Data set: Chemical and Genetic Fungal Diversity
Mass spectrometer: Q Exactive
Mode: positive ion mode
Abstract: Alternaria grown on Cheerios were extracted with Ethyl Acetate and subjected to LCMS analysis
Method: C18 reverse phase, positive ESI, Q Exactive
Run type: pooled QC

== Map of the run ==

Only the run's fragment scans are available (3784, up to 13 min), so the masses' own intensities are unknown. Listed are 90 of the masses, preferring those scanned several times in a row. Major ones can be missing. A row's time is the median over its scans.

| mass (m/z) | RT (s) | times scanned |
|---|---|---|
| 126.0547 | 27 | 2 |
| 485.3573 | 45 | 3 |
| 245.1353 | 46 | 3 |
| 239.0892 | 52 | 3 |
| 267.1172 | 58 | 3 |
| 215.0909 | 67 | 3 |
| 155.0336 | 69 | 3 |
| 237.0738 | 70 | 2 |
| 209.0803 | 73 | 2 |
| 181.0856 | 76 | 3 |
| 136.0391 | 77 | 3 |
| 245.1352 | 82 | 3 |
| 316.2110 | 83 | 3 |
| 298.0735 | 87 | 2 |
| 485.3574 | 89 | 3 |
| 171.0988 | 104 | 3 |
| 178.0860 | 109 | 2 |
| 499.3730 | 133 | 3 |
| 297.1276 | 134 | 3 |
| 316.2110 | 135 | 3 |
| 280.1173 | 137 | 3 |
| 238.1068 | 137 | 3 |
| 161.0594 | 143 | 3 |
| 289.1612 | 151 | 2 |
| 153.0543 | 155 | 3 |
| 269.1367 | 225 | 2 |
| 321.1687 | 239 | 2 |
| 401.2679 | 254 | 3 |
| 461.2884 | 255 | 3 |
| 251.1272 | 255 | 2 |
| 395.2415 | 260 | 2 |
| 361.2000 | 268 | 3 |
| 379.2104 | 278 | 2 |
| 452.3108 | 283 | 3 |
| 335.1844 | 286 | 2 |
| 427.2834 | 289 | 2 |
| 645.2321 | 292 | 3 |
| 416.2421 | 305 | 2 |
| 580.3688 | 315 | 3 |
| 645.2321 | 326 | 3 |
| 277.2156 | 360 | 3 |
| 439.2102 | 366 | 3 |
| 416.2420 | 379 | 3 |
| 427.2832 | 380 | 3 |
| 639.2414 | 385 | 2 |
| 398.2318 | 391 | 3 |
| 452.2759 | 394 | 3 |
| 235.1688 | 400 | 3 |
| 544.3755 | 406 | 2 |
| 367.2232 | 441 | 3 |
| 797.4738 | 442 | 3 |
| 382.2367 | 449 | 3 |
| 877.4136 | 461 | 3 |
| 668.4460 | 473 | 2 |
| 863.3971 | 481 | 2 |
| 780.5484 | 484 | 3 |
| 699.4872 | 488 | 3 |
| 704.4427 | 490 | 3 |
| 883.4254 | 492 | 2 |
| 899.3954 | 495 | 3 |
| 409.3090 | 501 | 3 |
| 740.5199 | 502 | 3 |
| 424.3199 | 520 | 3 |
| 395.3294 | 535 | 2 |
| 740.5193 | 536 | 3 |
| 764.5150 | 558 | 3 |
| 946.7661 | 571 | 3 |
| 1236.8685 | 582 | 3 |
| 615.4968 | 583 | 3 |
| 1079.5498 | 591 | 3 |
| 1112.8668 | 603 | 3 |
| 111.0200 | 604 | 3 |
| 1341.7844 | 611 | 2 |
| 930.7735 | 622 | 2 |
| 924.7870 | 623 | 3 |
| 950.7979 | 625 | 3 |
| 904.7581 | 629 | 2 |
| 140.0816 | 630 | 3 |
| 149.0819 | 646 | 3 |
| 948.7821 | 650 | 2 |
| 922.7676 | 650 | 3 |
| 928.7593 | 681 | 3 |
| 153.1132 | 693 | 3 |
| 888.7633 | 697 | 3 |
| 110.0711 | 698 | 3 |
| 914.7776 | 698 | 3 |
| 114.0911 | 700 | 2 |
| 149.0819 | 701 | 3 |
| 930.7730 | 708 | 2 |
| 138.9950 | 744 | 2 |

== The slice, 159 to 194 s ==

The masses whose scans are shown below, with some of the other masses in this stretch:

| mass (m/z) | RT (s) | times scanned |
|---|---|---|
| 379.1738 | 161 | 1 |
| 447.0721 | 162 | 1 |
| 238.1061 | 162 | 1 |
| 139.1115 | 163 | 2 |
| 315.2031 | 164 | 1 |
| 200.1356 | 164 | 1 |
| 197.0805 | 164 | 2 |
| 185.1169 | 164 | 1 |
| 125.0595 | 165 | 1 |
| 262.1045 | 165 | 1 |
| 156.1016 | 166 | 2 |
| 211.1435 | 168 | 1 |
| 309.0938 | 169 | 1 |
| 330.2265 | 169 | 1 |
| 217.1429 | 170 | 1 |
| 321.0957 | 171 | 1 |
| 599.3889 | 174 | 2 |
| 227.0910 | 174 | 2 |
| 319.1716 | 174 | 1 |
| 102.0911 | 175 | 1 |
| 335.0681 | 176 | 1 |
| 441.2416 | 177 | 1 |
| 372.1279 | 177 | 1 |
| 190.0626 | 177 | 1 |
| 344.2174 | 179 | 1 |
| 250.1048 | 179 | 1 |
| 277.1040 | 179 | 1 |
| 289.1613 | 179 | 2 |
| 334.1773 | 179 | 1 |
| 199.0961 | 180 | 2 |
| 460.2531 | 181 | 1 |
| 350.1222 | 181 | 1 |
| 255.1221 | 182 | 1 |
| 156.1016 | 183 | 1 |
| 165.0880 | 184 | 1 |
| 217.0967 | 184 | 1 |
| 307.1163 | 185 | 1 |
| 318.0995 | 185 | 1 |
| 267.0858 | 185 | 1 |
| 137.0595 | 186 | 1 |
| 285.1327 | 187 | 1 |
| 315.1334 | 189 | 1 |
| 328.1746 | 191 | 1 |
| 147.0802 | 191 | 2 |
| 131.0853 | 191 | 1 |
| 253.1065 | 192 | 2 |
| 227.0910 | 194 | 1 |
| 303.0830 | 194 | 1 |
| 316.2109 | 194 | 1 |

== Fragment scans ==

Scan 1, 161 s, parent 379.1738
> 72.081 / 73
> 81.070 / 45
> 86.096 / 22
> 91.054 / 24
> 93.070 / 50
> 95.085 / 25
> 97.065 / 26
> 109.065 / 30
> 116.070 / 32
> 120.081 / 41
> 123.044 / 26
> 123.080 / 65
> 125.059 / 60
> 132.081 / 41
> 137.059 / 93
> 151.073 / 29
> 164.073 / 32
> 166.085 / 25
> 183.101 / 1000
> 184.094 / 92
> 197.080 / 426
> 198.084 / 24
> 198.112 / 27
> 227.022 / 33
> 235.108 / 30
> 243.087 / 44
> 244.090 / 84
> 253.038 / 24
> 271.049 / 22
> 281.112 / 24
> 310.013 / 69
Likely formula C20H26O7 ([M+H]+, ion C20H27O7+).
Assigned peaks:
81.070 C6H9+
93.070 C7H9+
123.080 C8H11O+
125.059 C7H9O2+
137.059 C8H9O2+
183.101 C10H15O3+ (loss of C10H12O4)
197.080 C10H13O4+ (loss of C10H14O3)
Possible structures for C20H26O7 [M+H]+ (probability):
CC(=O)CC1CCCC=CC(=O)OC(CC(C)=O)CCC(=O)C=CC(=O)O1 (in silico): 0.21
none of these: 0.79

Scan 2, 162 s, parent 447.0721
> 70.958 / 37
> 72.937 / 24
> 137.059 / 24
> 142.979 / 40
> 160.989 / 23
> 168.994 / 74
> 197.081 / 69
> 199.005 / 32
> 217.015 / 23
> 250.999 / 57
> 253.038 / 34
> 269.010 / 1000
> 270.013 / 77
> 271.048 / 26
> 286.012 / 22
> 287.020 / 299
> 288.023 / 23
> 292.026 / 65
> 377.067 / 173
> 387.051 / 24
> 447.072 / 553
Candidate ion formulas, none certain: C16H20ClN4O7S+ 0.08. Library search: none.

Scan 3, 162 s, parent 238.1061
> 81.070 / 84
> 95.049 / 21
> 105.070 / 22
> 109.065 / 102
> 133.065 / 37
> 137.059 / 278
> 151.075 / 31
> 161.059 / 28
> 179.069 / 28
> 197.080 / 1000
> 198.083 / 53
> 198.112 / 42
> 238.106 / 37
Ion formula probably C12H16NO4+.
Assigned peaks:
81.070 C6H9+ (loss of C6H7NO4)
109.065 C7H9O+ (loss of C5H7NO3)
137.059 C8H9O2+ (loss of C4H7NO2)
197.080 C10H13O4+ (loss of C2H3N)
238.106 C12H16NO4+ (precursor)

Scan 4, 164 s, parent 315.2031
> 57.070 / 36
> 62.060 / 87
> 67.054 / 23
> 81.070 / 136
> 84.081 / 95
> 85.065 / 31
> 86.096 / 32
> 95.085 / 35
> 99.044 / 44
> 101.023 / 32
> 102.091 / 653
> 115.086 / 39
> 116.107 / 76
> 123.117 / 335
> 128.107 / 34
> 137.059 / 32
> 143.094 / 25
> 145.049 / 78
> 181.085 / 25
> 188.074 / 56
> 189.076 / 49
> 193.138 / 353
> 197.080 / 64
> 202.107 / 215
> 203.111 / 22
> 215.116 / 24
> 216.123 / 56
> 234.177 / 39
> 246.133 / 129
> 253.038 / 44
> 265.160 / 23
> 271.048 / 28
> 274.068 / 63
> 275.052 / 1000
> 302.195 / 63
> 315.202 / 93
By mass alone: 123.117 C9H15+, 116.107 C6H14NO+, 102.091 C5H12NO+, 84.081 C5H10N+, 81.070 C6H9+, 62.060 C2H8NO+. No confident formula. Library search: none.

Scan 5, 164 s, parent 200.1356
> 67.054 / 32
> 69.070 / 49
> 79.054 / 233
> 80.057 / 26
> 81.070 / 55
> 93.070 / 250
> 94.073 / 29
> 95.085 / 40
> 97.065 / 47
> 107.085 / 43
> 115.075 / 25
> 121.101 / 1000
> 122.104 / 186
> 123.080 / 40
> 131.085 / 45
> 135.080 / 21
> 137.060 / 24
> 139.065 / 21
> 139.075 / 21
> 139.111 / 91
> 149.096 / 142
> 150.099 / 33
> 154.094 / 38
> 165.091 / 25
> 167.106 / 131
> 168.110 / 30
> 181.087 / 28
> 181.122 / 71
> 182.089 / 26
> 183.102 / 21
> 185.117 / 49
Likely formula C11H18O3 ([M+H]+, ion C11H19O3+). The selected precursor is its M+1 isotope peak.

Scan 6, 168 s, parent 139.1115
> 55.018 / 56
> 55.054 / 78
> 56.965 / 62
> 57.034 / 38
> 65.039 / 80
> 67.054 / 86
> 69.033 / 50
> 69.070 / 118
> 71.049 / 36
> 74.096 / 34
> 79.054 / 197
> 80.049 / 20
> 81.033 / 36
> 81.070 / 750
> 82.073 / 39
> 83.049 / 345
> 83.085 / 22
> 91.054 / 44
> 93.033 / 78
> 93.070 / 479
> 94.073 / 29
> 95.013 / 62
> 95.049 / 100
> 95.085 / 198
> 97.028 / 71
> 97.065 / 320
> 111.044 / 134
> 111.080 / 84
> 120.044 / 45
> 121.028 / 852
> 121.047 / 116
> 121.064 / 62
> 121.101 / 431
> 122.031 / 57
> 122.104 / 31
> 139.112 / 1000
Likely formula C9H14O ([M+H]+, ion C9H15O+).
Assigned peaks:
55.018 C3H3O+ (loss of C6H12)
55.054 C4H7+ (loss of C5H8O)
57.034 C3H5O+ (loss of C6H10)
65.039 C5H5+ (loss of C4H10O)
67.054 C5H7+ (loss of C4H8O)
69.033 C4H5O+ (loss of C5H10)
69.070 C5H9+ (loss of C4H6O)
71.049 C4H7O+ (loss of C5H8)
79.054 C6H7+ (loss of C3H8O)
81.033 C5H5O+ (loss of C4H10)
81.070 C6H9+ (loss of C3H6O)
83.049 C5H7O+ (loss of C4H8)
91.054 C7H7+
93.070 C7H9+ (loss of C2H6O)
95.049 C6H7O+ (loss of C3H8)
95.085 C7H11+ (loss of C2H4O)
97.065 C6H9O+ (loss of C3H6)
111.080 C7H11O+ (loss of C2H4)
121.101 C9H13+ (loss of H2O)
139.112 C9H15O+ (precursor)

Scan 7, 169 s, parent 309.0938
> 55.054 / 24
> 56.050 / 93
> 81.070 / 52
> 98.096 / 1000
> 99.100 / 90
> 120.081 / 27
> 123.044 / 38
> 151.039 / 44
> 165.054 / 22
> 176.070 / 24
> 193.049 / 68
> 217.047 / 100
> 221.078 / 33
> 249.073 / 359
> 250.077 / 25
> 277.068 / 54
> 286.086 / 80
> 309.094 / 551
Likely formula C13H18O7 ([M+Na]+, ion C13H18NaO7+).

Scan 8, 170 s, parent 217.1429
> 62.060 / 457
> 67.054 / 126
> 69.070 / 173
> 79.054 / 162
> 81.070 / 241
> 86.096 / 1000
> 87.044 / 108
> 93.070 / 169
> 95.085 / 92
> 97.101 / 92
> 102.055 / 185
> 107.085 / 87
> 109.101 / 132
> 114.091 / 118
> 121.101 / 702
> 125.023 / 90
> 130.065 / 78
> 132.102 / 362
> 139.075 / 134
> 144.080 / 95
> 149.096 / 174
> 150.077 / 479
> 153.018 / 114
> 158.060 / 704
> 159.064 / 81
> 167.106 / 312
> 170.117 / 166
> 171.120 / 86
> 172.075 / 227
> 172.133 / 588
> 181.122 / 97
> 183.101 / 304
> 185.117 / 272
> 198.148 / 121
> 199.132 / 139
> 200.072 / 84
Losses from the precursor: H2O to 199.132, CH4O to 185.117. By mass alone: 172.133 C9H18NO2+, 170.117 C9H16NO2+, 144.080 C10H10N+, 130.065 C9H8N+, 109.101 C8H13+, 97.101 C7H13+, 95.085 C7H11+, 87.044 C4H7O2+, 86.096 C5H12N+, 81.070 C6H9+, 69.070 C5H9+, 67.054 C5H7+. Often a marker: 86.096 (leucine or isoleucine immonium); isomers are possible. No confident formula. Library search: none.

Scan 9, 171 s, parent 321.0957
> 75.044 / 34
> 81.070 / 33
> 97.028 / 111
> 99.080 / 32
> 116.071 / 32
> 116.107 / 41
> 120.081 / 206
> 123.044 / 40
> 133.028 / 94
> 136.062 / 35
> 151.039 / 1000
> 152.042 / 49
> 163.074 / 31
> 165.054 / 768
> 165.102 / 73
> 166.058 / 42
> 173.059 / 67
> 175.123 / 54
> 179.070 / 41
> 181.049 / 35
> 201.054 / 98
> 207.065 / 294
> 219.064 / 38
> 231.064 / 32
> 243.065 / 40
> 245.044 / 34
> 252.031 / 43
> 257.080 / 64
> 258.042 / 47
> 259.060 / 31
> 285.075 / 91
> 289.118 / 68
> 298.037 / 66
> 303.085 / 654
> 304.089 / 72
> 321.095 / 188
Losses from the precursor: H2O to 303.085. By mass alone: 165.102 C9H13N2O+, 120.081 C8H10N+, 97.028 C5H5O2+. Often a marker: 120.081 (phenylalanine immonium); isomers are possible. Candidate ion formulas, none certain: C13H19N2NaO4P+ 0.09. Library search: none.

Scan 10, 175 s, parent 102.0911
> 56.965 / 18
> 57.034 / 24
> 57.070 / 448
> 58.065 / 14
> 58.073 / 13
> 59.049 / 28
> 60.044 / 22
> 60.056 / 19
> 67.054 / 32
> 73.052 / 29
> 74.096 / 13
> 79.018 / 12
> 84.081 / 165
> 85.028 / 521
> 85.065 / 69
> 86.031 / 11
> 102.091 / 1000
Ion formula C5H12NO+; adduct and structure open.
Assigned peaks:
57.034 C3H5O+ (loss of C2H7N)
57.070 C4H9+ (loss of CH3NO)
59.049 C3H7O+ (loss of C2H5N)
60.044 C2H6NO+ (loss of C3H6)
67.054 C5H7+ (loss of H2O + NH3)
84.081 C5H10N+ (loss of H2O)
85.065 C5H9O+ (loss of NH3)
102.091 C5H12NO+ (precursor)

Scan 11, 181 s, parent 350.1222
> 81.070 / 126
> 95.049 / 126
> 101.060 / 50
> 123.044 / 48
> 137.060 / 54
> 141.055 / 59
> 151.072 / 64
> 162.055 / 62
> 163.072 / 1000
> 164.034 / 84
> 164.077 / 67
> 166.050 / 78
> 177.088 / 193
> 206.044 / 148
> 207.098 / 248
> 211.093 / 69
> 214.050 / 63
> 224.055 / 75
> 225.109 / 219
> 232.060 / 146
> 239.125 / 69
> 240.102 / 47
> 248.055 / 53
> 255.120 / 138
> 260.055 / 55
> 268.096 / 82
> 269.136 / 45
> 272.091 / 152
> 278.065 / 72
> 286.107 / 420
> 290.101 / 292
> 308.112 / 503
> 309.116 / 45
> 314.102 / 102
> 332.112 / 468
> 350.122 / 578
Likely formula C17H19NO7 ([M+H]+, ion C17H20NO7+).
Assigned peaks:
81.070 C6H9+
95.049 C6H7O+
101.060 C5H9O2+
123.044 C7H7O2+
137.060 C8H9O2+
141.055 C7H9O3+
162.055 C9H8NO2+ (loss of C8H12O5)
164.034 C8H6NO3+ (loss of C9H14O4)
166.050 C8H8NO3+ (loss of C9H12O4)
206.044 C10H8NO4+ (loss of C7H12O3)
214.050 C12H8NO3+ (loss of C5H12O4)
224.055 C10H10NO5+ (loss of C7H10O2)
232.060 C12H10NO4+ (loss of C5H10O3)
240.102 C15H14NO2+ (loss of C2H6O5)
248.055 C12H10NO5+ (loss of C5H10O2)
260.055 C13H10NO5+ (loss of C4H10O2)
268.096 C16H14NO3+
272.091 C15H14NO4+ (loss of C2H6O3)
278.065 C13H12NO6+ (loss of C4H8O)
286.107 C16H16NO4+ (loss of CH2O2 + H2O)
290.101 C15H16NO5+ (loss of C2H4O2)
308.112 C15H18NO6+ (loss of C2H2O)
314.102 C17H16NO5+ (loss of 2 H2O)
332.112 C17H18NO6+ (loss of H2O)
350.122 C17H20NO7+ (precursor)

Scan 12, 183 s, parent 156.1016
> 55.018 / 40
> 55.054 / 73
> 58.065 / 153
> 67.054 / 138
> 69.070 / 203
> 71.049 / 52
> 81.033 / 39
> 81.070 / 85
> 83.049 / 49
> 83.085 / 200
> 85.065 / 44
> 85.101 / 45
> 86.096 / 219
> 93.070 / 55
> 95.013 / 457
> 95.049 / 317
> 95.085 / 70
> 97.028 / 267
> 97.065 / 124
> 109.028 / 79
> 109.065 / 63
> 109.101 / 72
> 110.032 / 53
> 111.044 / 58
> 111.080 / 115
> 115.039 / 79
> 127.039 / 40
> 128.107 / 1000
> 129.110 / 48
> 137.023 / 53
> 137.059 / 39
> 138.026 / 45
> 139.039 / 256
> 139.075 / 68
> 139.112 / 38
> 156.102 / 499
[M+H]+ of C8H13NO2; a weak lead is Bemegride, CCC1(C)CC(=O)NC(=O)C1 or something close to it.
Assigned peaks:
55.054 C4H7+ (loss of C4H7NO2)
58.065 C3H8N+ (loss of C5H6O2)
67.054 C5H7+ (loss of C3H7NO2)
69.070 C5H9+ (loss of C3H5NO2)
71.049 C4H7O+ (loss of C4H7NO)
81.070 C6H9+ (loss of C2H5NO2)
83.049 C5H7O+ (loss of C3H7NO)
83.085 C6H11+ (loss of C2H3NO2)
85.065 C5H9O+ (loss of C3H5NO)
85.101 C6H13+ (loss of C2HNO2)
86.096 C5H12N+ (loss of C3H2O2)
93.070 C7H9+ (loss of CH5NO2)
95.049 C6H7O+ (loss of C2H7NO)
95.085 C7H11+ (loss of CH3NO2)
97.028 C5H5O2+ (loss of C3H9N)
97.065 C6H9O+ (loss of C2H5NO)
109.065 C7H9O+ (loss of CH5NO)
111.044 C6H7O2+ (loss of C2H7N)
111.080 C7H11O+ (loss of CH3NO)
128.107 C7H14NO+ (loss of CO)
139.075 C8H11O2+ (loss of NH3)
156.102 C8H14NO2+ (precursor)
Possible structures for C8H13NO2 [M+H]+ (probability):
Bemegride, CCC1(C)CC(=O)NC(=O)C1: 0.35
3,3-diethylpyrrolidine-2,5-dione, CCC1(CC)CC(=O)NC1=O: 0.05
none of these: 0.60

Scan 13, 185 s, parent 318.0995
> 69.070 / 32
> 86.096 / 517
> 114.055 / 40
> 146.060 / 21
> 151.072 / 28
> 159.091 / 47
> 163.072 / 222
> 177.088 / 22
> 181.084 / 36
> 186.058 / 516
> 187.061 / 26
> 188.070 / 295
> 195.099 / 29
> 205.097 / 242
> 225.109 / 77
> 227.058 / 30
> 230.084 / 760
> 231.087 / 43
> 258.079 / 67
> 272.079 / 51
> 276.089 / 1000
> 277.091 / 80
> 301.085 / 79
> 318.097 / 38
Losses from the precursor: C2H2O to 276.089, C5H8O4 to 186.058. By mass alone: 86.096 C5H12N+. Often a marker: 86.096 (leucine or isoleucine immonium); isomers are possible. No confident formula. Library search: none.

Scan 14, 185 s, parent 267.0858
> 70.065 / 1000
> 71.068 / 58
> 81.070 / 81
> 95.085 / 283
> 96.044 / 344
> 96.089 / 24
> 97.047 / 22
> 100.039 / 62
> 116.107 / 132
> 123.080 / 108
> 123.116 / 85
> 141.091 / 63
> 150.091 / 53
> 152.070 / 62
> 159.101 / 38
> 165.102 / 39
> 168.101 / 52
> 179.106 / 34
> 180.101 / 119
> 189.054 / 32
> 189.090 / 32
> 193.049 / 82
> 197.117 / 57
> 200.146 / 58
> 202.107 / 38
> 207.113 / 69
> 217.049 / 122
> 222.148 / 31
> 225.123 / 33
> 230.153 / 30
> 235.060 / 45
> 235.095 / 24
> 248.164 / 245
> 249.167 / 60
By mass alone: 141.091 C8H13O2+, 123.080 C8H11O+, 116.107 C6H14NO+, 100.039 C4H6NO2+, 96.044 C5H6NO+, 95.085 C7H11+, 81.070 C6H9+, 70.065 C4H8N+. Often a marker: 70.065 (proline immonium); isomers are possible. No confident formula. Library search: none.

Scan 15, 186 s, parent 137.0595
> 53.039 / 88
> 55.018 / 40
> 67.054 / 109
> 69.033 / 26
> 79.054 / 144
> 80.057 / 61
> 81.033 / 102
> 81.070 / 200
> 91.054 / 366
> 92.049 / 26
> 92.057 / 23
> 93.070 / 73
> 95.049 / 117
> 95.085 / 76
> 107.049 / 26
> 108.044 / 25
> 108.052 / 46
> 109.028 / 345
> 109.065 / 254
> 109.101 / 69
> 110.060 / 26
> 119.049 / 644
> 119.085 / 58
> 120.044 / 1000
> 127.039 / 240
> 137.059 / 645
Ion formula C8H9O2+; adduct and structure open.
Assigned peaks:
53.039 C4H5+ (loss of C4H4O2)
55.018 C3H3O+ (loss of C5H6O)
67.054 C5H7+ (loss of C3H2O2)
79.054 C6H7+ (loss of C2H2O2)
81.033 C5H5O+ (loss of C3H4O)
81.070 C6H9+ (loss of C2O2)
91.054 C7H7+ (loss of CH2O2)
93.070 C7H9+ (loss of CO2)
95.049 C6H7O+ (loss of C2H2O)
109.028 C6H5O2+ (loss of C2H4)
109.065 C7H9O+ (loss of CO)
119.049 C8H7O+ (loss of H2O)
137.059 C8H9O2+ (precursor)

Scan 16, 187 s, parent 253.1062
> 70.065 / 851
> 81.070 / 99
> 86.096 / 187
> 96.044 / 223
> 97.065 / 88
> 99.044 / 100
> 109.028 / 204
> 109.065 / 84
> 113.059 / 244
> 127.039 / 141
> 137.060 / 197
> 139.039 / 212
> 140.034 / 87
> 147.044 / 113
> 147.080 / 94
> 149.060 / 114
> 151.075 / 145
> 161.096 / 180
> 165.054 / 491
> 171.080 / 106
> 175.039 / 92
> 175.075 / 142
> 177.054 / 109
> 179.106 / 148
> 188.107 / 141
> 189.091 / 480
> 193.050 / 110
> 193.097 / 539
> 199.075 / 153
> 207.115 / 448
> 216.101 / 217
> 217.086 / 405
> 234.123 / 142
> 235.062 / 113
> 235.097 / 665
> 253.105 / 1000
Losses from the precursor: H2O to 235.097, 2 H2O to 217.086, 3 H2O to 199.075, CH2O2 + H2O to 189.091. By mass alone: 139.039 C7H7O3+, 137.060 C8H9O2+, 127.039 C6H7O3+, 113.059 C6H9O2+, 109.065 C7H9O+, 109.028 C6H5O2+, 99.044 C5H7O2+, 97.065 C6H9O+, 96.044 C5H6NO+, 86.096 C5H12N+, 81.070 C6H9+, 70.065 C4H8N+. Often a marker: 86.096 (leucine or isoleucine immonium), 70.065 (proline immonium); isomers are possible. No confident formula. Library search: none.

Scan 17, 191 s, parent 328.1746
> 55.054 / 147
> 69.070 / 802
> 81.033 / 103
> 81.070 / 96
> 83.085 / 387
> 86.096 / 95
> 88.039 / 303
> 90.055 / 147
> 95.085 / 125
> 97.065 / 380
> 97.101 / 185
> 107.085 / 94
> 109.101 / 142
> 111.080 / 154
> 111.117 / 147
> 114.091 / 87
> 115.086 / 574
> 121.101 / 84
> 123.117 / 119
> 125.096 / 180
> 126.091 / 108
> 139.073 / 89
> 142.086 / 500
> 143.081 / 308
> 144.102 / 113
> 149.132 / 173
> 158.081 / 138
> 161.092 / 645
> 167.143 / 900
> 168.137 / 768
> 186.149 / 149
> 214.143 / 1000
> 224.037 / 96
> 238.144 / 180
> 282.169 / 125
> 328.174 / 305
Ion formula probably C16H26NO6+.
Assigned peaks:
55.054 C4H7+
69.070 C5H9+
81.033 C5H5O+
81.070 C6H9+
83.085 C6H11+
86.096 C5H12N+
88.039 C3H6NO2+
90.055 C3H8NO2+
95.085 C7H11+
97.065 C6H9O+
97.101 C7H13+
107.085 C8H11+
109.101 C8H13+
111.080 C7H11O+
111.117 C8H15+
114.091 C6H12NO+
121.101 C9H13+
123.117 C9H15+
125.096 C8H13O+
126.091 C7H12NO+
142.086 C7H12NO2+ (loss of C9H14O4)
144.102 C7H14NO2+ (loss of C9H12O4)
149.132 C11H17+ (loss of C5H9NO6)
158.081 C7H12NO3+ (loss of C9H14O3)
167.143 C11H19O+ (loss of C5H7NO5)
168.137 C10H18NO+ (loss of C6H8O5)
186.149 C10H20NO2+ (loss of C6H6O4)
214.143 C11H20NO3+ (loss of C5H6O3)
238.144 C13H20NO3+ (loss of C3H6O3)
282.169 C15H24NO4+ (loss of CH2O2)
328.174 C16H26NO6+ (precursor)

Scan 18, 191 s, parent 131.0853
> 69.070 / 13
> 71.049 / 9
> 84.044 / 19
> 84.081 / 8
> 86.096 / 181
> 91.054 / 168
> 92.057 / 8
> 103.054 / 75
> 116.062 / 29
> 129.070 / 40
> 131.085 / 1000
Losses from the precursor: C2H4 to 103.054. By mass alone: 129.070 C10H9+, 103.054 C8H7+, 91.054 C7H7+. Often a marker: 91.054 (benzyl or tropylium); isomers are possible. No confident formula. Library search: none.

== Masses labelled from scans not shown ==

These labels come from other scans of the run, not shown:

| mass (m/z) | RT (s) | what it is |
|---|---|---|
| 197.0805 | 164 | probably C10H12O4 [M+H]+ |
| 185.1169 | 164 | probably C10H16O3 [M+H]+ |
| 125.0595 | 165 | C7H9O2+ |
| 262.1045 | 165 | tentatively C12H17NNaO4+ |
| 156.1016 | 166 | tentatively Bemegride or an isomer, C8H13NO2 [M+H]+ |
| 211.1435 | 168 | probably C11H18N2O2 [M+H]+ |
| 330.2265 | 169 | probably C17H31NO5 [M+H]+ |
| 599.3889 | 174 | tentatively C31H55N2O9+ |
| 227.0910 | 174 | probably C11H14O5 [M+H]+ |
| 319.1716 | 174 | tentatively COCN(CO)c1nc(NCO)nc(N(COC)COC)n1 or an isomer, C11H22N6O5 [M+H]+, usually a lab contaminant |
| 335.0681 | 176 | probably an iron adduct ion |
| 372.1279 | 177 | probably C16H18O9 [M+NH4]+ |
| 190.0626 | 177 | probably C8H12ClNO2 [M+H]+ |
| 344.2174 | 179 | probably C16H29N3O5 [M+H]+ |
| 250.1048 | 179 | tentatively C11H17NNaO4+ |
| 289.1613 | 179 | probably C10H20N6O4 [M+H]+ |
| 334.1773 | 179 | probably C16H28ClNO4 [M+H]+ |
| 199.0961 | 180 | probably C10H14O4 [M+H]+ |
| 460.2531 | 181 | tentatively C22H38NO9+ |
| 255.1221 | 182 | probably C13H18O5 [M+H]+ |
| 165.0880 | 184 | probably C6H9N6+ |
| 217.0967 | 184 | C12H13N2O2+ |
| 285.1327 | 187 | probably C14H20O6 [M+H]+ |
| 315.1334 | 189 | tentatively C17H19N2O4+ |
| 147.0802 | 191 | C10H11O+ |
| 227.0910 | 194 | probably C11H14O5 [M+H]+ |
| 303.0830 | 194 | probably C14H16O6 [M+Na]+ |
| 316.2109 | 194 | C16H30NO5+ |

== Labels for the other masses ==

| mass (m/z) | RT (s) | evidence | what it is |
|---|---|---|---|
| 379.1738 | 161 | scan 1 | probably C20H26O7 [M+H]+ |
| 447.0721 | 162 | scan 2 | not assigned |
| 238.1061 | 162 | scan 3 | tentatively C12H16NO4+ |
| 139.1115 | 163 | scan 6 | probably C9H14O [M+H]+ |
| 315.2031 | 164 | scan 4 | not assigned |
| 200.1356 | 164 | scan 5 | perhaps an isotope peak of C11H19O3+ |
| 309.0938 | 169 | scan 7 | probably C13H18O7 [M+Na]+ |
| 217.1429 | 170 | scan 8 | not assigned |
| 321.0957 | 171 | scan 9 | not assigned |
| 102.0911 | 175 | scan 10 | C5H12NO+ |
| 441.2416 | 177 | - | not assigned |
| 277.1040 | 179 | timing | probably [M+Na]+ of the molecule that gives 255.1221 (C13H18O5) |
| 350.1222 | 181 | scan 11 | probably C17H19NO7 [M+H]+ |
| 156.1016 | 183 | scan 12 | tentatively Bemegride or an isomer, C8H13NO2 [M+H]+ |
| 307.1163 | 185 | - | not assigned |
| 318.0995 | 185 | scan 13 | not assigned |
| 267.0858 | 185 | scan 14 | not assigned |
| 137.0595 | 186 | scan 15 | C8H9O2+ |
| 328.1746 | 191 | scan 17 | tentatively C16H26NO6+ |
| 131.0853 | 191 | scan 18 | not assigned |
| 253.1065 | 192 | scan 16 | not assigned |

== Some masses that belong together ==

- At 182 s, 2 masses probably come from one molecule, C13H18O5: 255.1221 [M+H]+ and 277.1040 [M+Na]+.